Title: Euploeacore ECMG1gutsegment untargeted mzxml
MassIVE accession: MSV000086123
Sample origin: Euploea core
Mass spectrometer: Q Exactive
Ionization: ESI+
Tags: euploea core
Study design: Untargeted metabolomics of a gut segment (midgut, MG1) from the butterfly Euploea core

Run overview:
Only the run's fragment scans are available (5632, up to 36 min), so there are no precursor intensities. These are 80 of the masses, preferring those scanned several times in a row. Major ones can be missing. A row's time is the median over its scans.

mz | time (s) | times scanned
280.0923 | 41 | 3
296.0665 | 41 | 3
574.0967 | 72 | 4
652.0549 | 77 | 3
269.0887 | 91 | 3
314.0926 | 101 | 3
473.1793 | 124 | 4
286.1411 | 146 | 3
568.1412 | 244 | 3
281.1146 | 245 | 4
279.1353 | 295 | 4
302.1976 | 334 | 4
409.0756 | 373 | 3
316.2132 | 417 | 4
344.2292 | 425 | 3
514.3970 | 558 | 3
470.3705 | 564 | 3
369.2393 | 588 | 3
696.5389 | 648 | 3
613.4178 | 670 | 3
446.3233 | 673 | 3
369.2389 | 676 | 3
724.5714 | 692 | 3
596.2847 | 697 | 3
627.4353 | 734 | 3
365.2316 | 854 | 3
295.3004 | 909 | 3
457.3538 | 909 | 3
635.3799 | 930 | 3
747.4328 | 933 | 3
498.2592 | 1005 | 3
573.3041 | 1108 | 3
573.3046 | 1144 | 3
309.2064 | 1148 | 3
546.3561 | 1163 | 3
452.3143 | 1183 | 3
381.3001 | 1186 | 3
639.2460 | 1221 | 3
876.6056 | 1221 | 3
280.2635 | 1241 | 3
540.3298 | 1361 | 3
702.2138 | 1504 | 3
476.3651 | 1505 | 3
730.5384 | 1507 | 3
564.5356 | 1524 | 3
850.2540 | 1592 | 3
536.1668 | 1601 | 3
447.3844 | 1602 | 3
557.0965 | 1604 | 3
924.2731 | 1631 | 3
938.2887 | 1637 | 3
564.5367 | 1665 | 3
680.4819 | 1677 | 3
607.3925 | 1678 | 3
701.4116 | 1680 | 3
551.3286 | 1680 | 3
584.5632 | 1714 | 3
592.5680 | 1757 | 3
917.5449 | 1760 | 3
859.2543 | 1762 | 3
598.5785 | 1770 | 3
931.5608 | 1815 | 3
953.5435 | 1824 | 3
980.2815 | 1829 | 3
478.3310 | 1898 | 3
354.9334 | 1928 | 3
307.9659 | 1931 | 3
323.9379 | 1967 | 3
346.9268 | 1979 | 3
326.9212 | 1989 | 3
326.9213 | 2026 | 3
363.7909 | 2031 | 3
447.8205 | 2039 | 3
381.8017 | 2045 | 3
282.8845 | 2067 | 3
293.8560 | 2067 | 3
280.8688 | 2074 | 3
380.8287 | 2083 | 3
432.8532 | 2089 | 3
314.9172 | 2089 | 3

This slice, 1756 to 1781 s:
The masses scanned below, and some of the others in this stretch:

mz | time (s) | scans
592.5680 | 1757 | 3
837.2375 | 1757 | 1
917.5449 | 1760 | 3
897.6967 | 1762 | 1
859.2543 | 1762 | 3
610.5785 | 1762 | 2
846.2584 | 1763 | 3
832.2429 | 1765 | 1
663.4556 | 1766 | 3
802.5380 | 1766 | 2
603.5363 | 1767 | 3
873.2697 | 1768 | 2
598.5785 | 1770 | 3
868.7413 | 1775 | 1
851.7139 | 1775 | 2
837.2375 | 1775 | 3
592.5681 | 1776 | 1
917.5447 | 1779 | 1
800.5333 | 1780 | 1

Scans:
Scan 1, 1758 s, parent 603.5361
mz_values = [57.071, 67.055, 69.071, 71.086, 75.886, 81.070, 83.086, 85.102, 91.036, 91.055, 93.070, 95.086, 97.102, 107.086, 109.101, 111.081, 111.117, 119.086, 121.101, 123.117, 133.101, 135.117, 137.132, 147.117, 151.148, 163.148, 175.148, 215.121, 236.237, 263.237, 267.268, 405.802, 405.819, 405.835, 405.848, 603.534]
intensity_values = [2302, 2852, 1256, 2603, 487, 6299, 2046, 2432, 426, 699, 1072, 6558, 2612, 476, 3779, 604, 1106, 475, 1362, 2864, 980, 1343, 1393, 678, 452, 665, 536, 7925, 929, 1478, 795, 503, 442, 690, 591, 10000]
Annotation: Composition C39H71O4+; not identified further.
Peak assignments: 57.071 C4H9+ | 67.055 C5H7+ | 69.071 C5H9+ | 71.086 C5H11+ | 81.070 C6H9+ | 83.086 C6H11+ | 85.102 C6H13+ | 91.055 C7H7+ | 93.070 C7H9+ | 95.086 C7H11+ | 97.102 C7H13+ | 107.086 C8H11+ | 109.101 C8H13+ | 111.081 C7H11O+ | 111.117 C8H15+ | 119.086 C9H11+ | 121.101 C9H13+ | 123.117 C9H15+ | 133.101 C10H13+ | 135.117 C10H15+ | 137.132 C10H17+ | 147.117 C11H15+ | 151.148 C11H19+ | 163.148 C12H19+ | 175.148 C13H19+ | 263.237 C18H31O+ | 267.268 C18H35O+ | 603.534 precursor

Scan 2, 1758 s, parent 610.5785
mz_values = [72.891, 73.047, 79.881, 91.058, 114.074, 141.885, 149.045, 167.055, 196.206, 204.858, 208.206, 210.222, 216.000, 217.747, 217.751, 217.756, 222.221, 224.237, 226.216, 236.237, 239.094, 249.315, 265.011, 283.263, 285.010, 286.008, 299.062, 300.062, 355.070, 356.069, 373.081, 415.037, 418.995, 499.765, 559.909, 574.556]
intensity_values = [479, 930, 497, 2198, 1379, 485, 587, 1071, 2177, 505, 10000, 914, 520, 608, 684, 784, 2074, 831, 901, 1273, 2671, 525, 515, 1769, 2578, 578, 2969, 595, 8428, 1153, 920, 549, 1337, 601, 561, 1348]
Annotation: C38H76NO4+; most likely C38H75NO4 as [M+H]+. No structure assigned.

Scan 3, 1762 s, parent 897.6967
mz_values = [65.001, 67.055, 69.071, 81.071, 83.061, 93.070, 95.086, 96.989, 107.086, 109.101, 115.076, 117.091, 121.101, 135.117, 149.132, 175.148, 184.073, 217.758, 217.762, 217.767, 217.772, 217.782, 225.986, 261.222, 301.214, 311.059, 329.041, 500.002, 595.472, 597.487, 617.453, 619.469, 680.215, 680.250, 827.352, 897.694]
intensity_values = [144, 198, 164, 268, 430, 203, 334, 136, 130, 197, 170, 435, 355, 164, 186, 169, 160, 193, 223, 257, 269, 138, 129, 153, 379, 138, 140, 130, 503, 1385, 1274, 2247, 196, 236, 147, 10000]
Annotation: Tentative composition C57H94NaO6+.
Peak assignments: 65.001 C2H2NaO+ | 67.055 C5H7+ | 69.071 C5H9+ | 81.071 C6H9+ | 93.070 C7H9+ | 95.086 C7H11+ | 96.989 C2H2NaO3+ | 107.086 C8H11+ | 109.101 C8H13+ | 115.076 C6H11O2+ | 117.091 C6H13O2+ | 121.101 C9H13+ | 135.117 C10H15+ | 149.132 C11H17+ | 175.148 C13H19+ | 261.222 C18H29O+ | 301.214 C18H30NaO2+ | 617.453 C39H62NaO4+ | 619.469 C39H64NaO4+ | 897.694 precursor

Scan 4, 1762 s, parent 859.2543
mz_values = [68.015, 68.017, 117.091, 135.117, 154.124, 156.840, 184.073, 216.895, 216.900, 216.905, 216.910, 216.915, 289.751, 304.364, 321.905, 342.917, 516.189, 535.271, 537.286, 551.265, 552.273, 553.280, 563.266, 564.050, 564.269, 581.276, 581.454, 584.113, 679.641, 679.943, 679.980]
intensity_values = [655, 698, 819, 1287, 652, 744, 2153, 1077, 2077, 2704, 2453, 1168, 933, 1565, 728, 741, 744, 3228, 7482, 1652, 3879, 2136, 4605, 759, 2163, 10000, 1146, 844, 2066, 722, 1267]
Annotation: By mass alone: 135.117 C10H15+, 117.091 C6H13O2+.

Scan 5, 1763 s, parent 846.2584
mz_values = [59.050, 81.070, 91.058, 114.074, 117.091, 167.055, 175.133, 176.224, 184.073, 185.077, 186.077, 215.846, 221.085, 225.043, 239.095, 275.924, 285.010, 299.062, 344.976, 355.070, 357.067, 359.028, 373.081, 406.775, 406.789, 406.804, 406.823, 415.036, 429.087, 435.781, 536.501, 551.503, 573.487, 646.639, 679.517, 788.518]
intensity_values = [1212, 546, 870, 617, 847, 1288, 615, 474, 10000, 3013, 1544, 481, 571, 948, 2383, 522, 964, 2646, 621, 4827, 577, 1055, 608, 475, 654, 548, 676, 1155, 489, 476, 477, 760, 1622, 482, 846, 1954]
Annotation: By mass alone: 117.091 C6H13O2+, 81.070 C6H9+, 59.050 C3H7O+.

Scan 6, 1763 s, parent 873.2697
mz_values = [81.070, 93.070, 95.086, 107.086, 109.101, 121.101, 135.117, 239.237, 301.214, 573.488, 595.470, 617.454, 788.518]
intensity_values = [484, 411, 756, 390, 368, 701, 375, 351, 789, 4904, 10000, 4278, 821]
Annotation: By mass alone: 121.101 C9H13+, 95.086 C7H11+.

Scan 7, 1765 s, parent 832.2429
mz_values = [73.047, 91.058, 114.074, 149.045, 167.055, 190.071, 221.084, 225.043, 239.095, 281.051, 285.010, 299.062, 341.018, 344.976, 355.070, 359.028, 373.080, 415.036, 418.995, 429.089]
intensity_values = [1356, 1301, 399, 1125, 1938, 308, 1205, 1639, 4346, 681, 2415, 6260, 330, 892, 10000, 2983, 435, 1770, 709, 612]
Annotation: Likely siloxane background ion.

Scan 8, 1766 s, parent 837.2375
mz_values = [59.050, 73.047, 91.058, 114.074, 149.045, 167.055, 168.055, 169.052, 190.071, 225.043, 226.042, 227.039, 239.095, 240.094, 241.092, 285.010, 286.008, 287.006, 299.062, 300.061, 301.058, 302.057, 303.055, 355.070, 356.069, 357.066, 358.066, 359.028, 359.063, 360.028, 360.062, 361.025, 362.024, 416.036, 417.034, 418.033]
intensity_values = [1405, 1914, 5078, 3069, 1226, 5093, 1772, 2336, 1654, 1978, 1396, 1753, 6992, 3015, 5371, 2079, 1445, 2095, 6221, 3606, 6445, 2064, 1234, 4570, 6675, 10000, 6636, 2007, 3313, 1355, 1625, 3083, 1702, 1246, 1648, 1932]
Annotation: By mass alone: 59.050 C3H7O+.

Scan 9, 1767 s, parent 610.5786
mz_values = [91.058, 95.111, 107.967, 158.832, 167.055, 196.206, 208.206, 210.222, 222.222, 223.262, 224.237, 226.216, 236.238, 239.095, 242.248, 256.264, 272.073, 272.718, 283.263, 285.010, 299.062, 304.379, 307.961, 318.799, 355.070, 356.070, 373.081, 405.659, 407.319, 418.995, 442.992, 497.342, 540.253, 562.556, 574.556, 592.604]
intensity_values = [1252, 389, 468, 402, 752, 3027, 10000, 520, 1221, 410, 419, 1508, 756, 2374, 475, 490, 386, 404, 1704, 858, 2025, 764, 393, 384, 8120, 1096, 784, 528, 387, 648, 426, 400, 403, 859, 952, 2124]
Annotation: C38H76NO4+; most likely C38H75NO4 as [M+H]+. No structure assigned.
Peak assignments: 196.206 C13H26N+ | 208.206 C14H26N+ | 210.222 C14H28N+ | 222.222 C15H28N+ | 224.237 C15H30N+ | 226.216 C14H28NO+ | 236.238 C16H30N+ | 242.248 C15H32NO+ | 256.264 C16H34NO+ | 283.263 C18H35O2+ | 562.556 C37H72NO2+ (CH4O2 lost) | 574.556 C38H72NO2+ (2 H2O lost)

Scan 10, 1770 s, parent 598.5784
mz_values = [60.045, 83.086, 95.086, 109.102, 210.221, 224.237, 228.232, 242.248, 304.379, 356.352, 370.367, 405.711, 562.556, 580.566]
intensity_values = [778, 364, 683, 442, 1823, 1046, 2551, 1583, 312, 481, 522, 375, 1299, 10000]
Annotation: C37H76NO4+; most likely C37H75NO4 as [M+H]+. No structure assigned.
Peak assignments: 60.045 C2H6NO+ | 95.086 C7H11+ | 109.102 C8H13+ | 210.221 C14H28N+ | 224.237 C15H30N+ | 228.232 C14H30NO+ | 242.248 C15H32NO+ | 356.352 C22H46NO2+ | 370.367 C23H48NO2+ | 562.556 C37H72NO2+ (2 H2O lost) | 580.566 C37H74NO3+ (H2O lost)

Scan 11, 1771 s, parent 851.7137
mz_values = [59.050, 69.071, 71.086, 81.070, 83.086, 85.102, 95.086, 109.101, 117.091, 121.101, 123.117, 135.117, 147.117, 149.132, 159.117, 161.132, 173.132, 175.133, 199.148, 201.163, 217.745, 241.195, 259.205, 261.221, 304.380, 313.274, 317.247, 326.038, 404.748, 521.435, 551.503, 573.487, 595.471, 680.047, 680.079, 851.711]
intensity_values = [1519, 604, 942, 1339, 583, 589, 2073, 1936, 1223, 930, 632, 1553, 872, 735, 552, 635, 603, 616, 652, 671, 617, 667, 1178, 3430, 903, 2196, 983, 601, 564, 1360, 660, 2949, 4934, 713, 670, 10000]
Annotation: Tentative composition C55H95O6+.
Peak assignments: 59.050 C3H7O+ | 69.071 C5H9+ | 71.086 C5H11+ | 81.070 C6H9+ | 83.086 C6H11+ | 85.102 C6H13+ | 95.086 C7H11+ | 109.101 C8H13+ | 117.091 C6H13O2+ | 121.101 C9H13+ | 123.117 C9H15+ | 135.117 C10H15+ | 147.117 C11H15+ | 149.132 C11H17+ | 159.117 C12H15+ | 161.132 C12H17+ | 173.132 C13H17+ | 175.133 C9H19O3+ | 199.148 C15H19+ | 201.163 C15H21+ | 241.195 C18H25+ | 259.205 C18H27O+ | 261.221 C18H29O+ | 313.274 C19H37O3+ | 317.247 C21H33O2+ | 521.435 C36H57O2+ | 551.503 C35H67O4+ | 573.487 C37H65O4+ | 595.471 C39H63O4+ | 851.711 precursor

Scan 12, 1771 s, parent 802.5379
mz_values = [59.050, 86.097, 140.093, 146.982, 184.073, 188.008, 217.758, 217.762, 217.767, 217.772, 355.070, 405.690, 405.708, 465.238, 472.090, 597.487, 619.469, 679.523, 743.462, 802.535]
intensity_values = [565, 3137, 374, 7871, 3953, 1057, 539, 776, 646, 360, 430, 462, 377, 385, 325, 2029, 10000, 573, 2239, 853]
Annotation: C44H78NNaO8P+; most likely C44H78NO8P as [M+Na]+. No structure assigned. Likely class: Glycerophospholipids.
Peak assignments: 59.050 C3H7O+ | 86.097 C5H12N+ | 146.982 C2H5NaO4P+ | 188.008 C4H8NNaO4P+ | 679.523 C42H73NaO3P+ | 743.462 C41H69NaO8P+ (C3H9N lost) | 802.535 precursor

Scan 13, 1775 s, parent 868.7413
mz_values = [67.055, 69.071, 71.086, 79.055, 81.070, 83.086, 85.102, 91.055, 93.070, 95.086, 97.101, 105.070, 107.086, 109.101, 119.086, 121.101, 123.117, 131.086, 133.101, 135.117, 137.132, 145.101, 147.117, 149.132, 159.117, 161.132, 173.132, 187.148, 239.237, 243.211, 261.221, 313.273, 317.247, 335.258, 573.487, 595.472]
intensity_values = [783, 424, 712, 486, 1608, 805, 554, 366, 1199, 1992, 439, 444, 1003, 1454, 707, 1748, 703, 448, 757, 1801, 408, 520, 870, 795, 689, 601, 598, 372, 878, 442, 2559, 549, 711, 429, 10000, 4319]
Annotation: triacylglycerol; TG 52:6; C55H94O6; [M+NH4]+.
Peak assignments: 67.055 C5H7+ | 69.071 C5H9+ | 71.086 C5H11+ | 79.055 C6H7+ | 81.070 C6H9+ | 83.086 C6H11+ | 85.102 C6H13+ | 93.070 C7H9+ | 95.086 C7H11+ | 97.101 C7H13+ | 105.070 C8H9+ | 107.086 C8H11+ | 109.101 C8H13+ | 119.086 C9H11+ | 121.101 C9H13+ | 123.117 C9H15+ | 131.086 C10H11+ | 133.101 C10H13+ | 135.117 C10H15+ | 137.132 C10H17+ | 145.101 C11H13+ | 147.117 C11H15+ | 149.132 C11H17+ | 159.117 C12H15+ | 161.132 C12H17+ | 173.132 C13H17+ | 239.237 C16H31O+ | 243.211 C18H27+ | 261.221 C18H29O+ | 313.273 C19H37O3+ | 317.247 C21H33O2+ | 335.258 C21H35O3+ | 573.487 C37H65O4+ | 595.472 C39H63O4+

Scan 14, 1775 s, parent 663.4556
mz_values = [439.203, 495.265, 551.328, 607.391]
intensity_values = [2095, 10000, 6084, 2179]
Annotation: [M+H]+, C42H63O4P, CC(C)(C)c1ccc(OP(=O)(Oc2ccc(C(C)(C)C)cc2C(C)(C)C)Oc2ccc(C(C)(C)C)cc2C(C)(C)C)c(C(C)(C)C)c1, Tris(2,4-di-tert-butylphenyl)phosphate [level 2].
Peak assignments: 439.203 C26H32O4P+ | 495.265 C30H40O4P+ | 551.328 C34H48O4P+ | 607.391 C38H56O4P+ (C4H8 lost)

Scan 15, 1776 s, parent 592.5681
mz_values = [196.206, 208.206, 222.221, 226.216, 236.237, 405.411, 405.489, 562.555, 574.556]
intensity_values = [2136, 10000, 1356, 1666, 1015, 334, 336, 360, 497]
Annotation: C38H74NO3+; most likely C38H73NO3 as [M+H]+. No structure assigned. Likely class: Sphingolipids.
Peak assignments: 196.206 C13H26N+ | 208.206 C14H26N+ | 222.221 C15H28N+ | 226.216 C14H28NO+ | 236.237 C16H30N+ | 574.556 C38H72NO2+ (H2O lost)

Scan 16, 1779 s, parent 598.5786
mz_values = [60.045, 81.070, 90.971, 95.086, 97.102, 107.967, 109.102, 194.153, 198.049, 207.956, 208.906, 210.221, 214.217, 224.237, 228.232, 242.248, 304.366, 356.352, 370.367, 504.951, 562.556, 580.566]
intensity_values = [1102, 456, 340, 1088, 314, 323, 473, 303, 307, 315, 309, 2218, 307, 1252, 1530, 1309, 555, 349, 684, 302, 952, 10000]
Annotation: C37H76NO4+; most likely C37H75NO4 as [M+H]+. No structure assigned.
Peak assignments: 60.045 C2H6NO+ | 81.070 C6H9+ | 95.086 C7H11+ | 109.102 C8H13+ | 210.221 C14H28N+ | 224.237 C15H30N+ | 228.232 C14H30NO+ | 242.248 C15H32NO+ | 370.367 C23H48NO2+ | 562.556 C37H72NO2+ (2 H2O lost) | 580.566 C37H74NO3+ (H2O lost)

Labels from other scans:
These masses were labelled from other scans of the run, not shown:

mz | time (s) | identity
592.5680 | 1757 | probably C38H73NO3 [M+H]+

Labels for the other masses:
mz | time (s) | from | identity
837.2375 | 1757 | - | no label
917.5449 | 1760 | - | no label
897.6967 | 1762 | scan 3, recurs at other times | tentatively C57H94NaO6+ (perhaps background, or a peak's tail)
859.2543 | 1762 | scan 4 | no label
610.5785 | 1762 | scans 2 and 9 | probably C38H75NO4 [M+H]+
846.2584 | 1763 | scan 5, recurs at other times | no label (perhaps background, or a peak's tail)
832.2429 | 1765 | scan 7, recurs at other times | probably a siloxane background ion (perhaps background, or a peak's tail)
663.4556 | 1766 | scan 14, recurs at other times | putatively Tris(2,4-di-tert-butylphenyl)phosphate, C42H63O4P [M+H]+, usually a lab contaminant (perhaps background, or a peak's tail)
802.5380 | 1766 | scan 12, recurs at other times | probably C44H78NO8P [M+Na]+ (perhaps background, or a peak's tail)
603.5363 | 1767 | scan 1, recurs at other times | C39H71O4+ (perhaps background, or a peak's tail)
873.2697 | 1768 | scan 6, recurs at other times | no label (perhaps background, or a peak's tail)
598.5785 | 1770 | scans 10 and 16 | probably C37H75NO4 [M+H]+
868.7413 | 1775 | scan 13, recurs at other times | TG 52:6, C55H94O6 [M+NH4]+ (perhaps background, or a peak's tail)
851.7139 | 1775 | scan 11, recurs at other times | tentatively C55H95O6+ (perhaps background, or a peak's tail)
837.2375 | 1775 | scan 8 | no label
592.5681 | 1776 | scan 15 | probably C38H73NO3 [M+H]+
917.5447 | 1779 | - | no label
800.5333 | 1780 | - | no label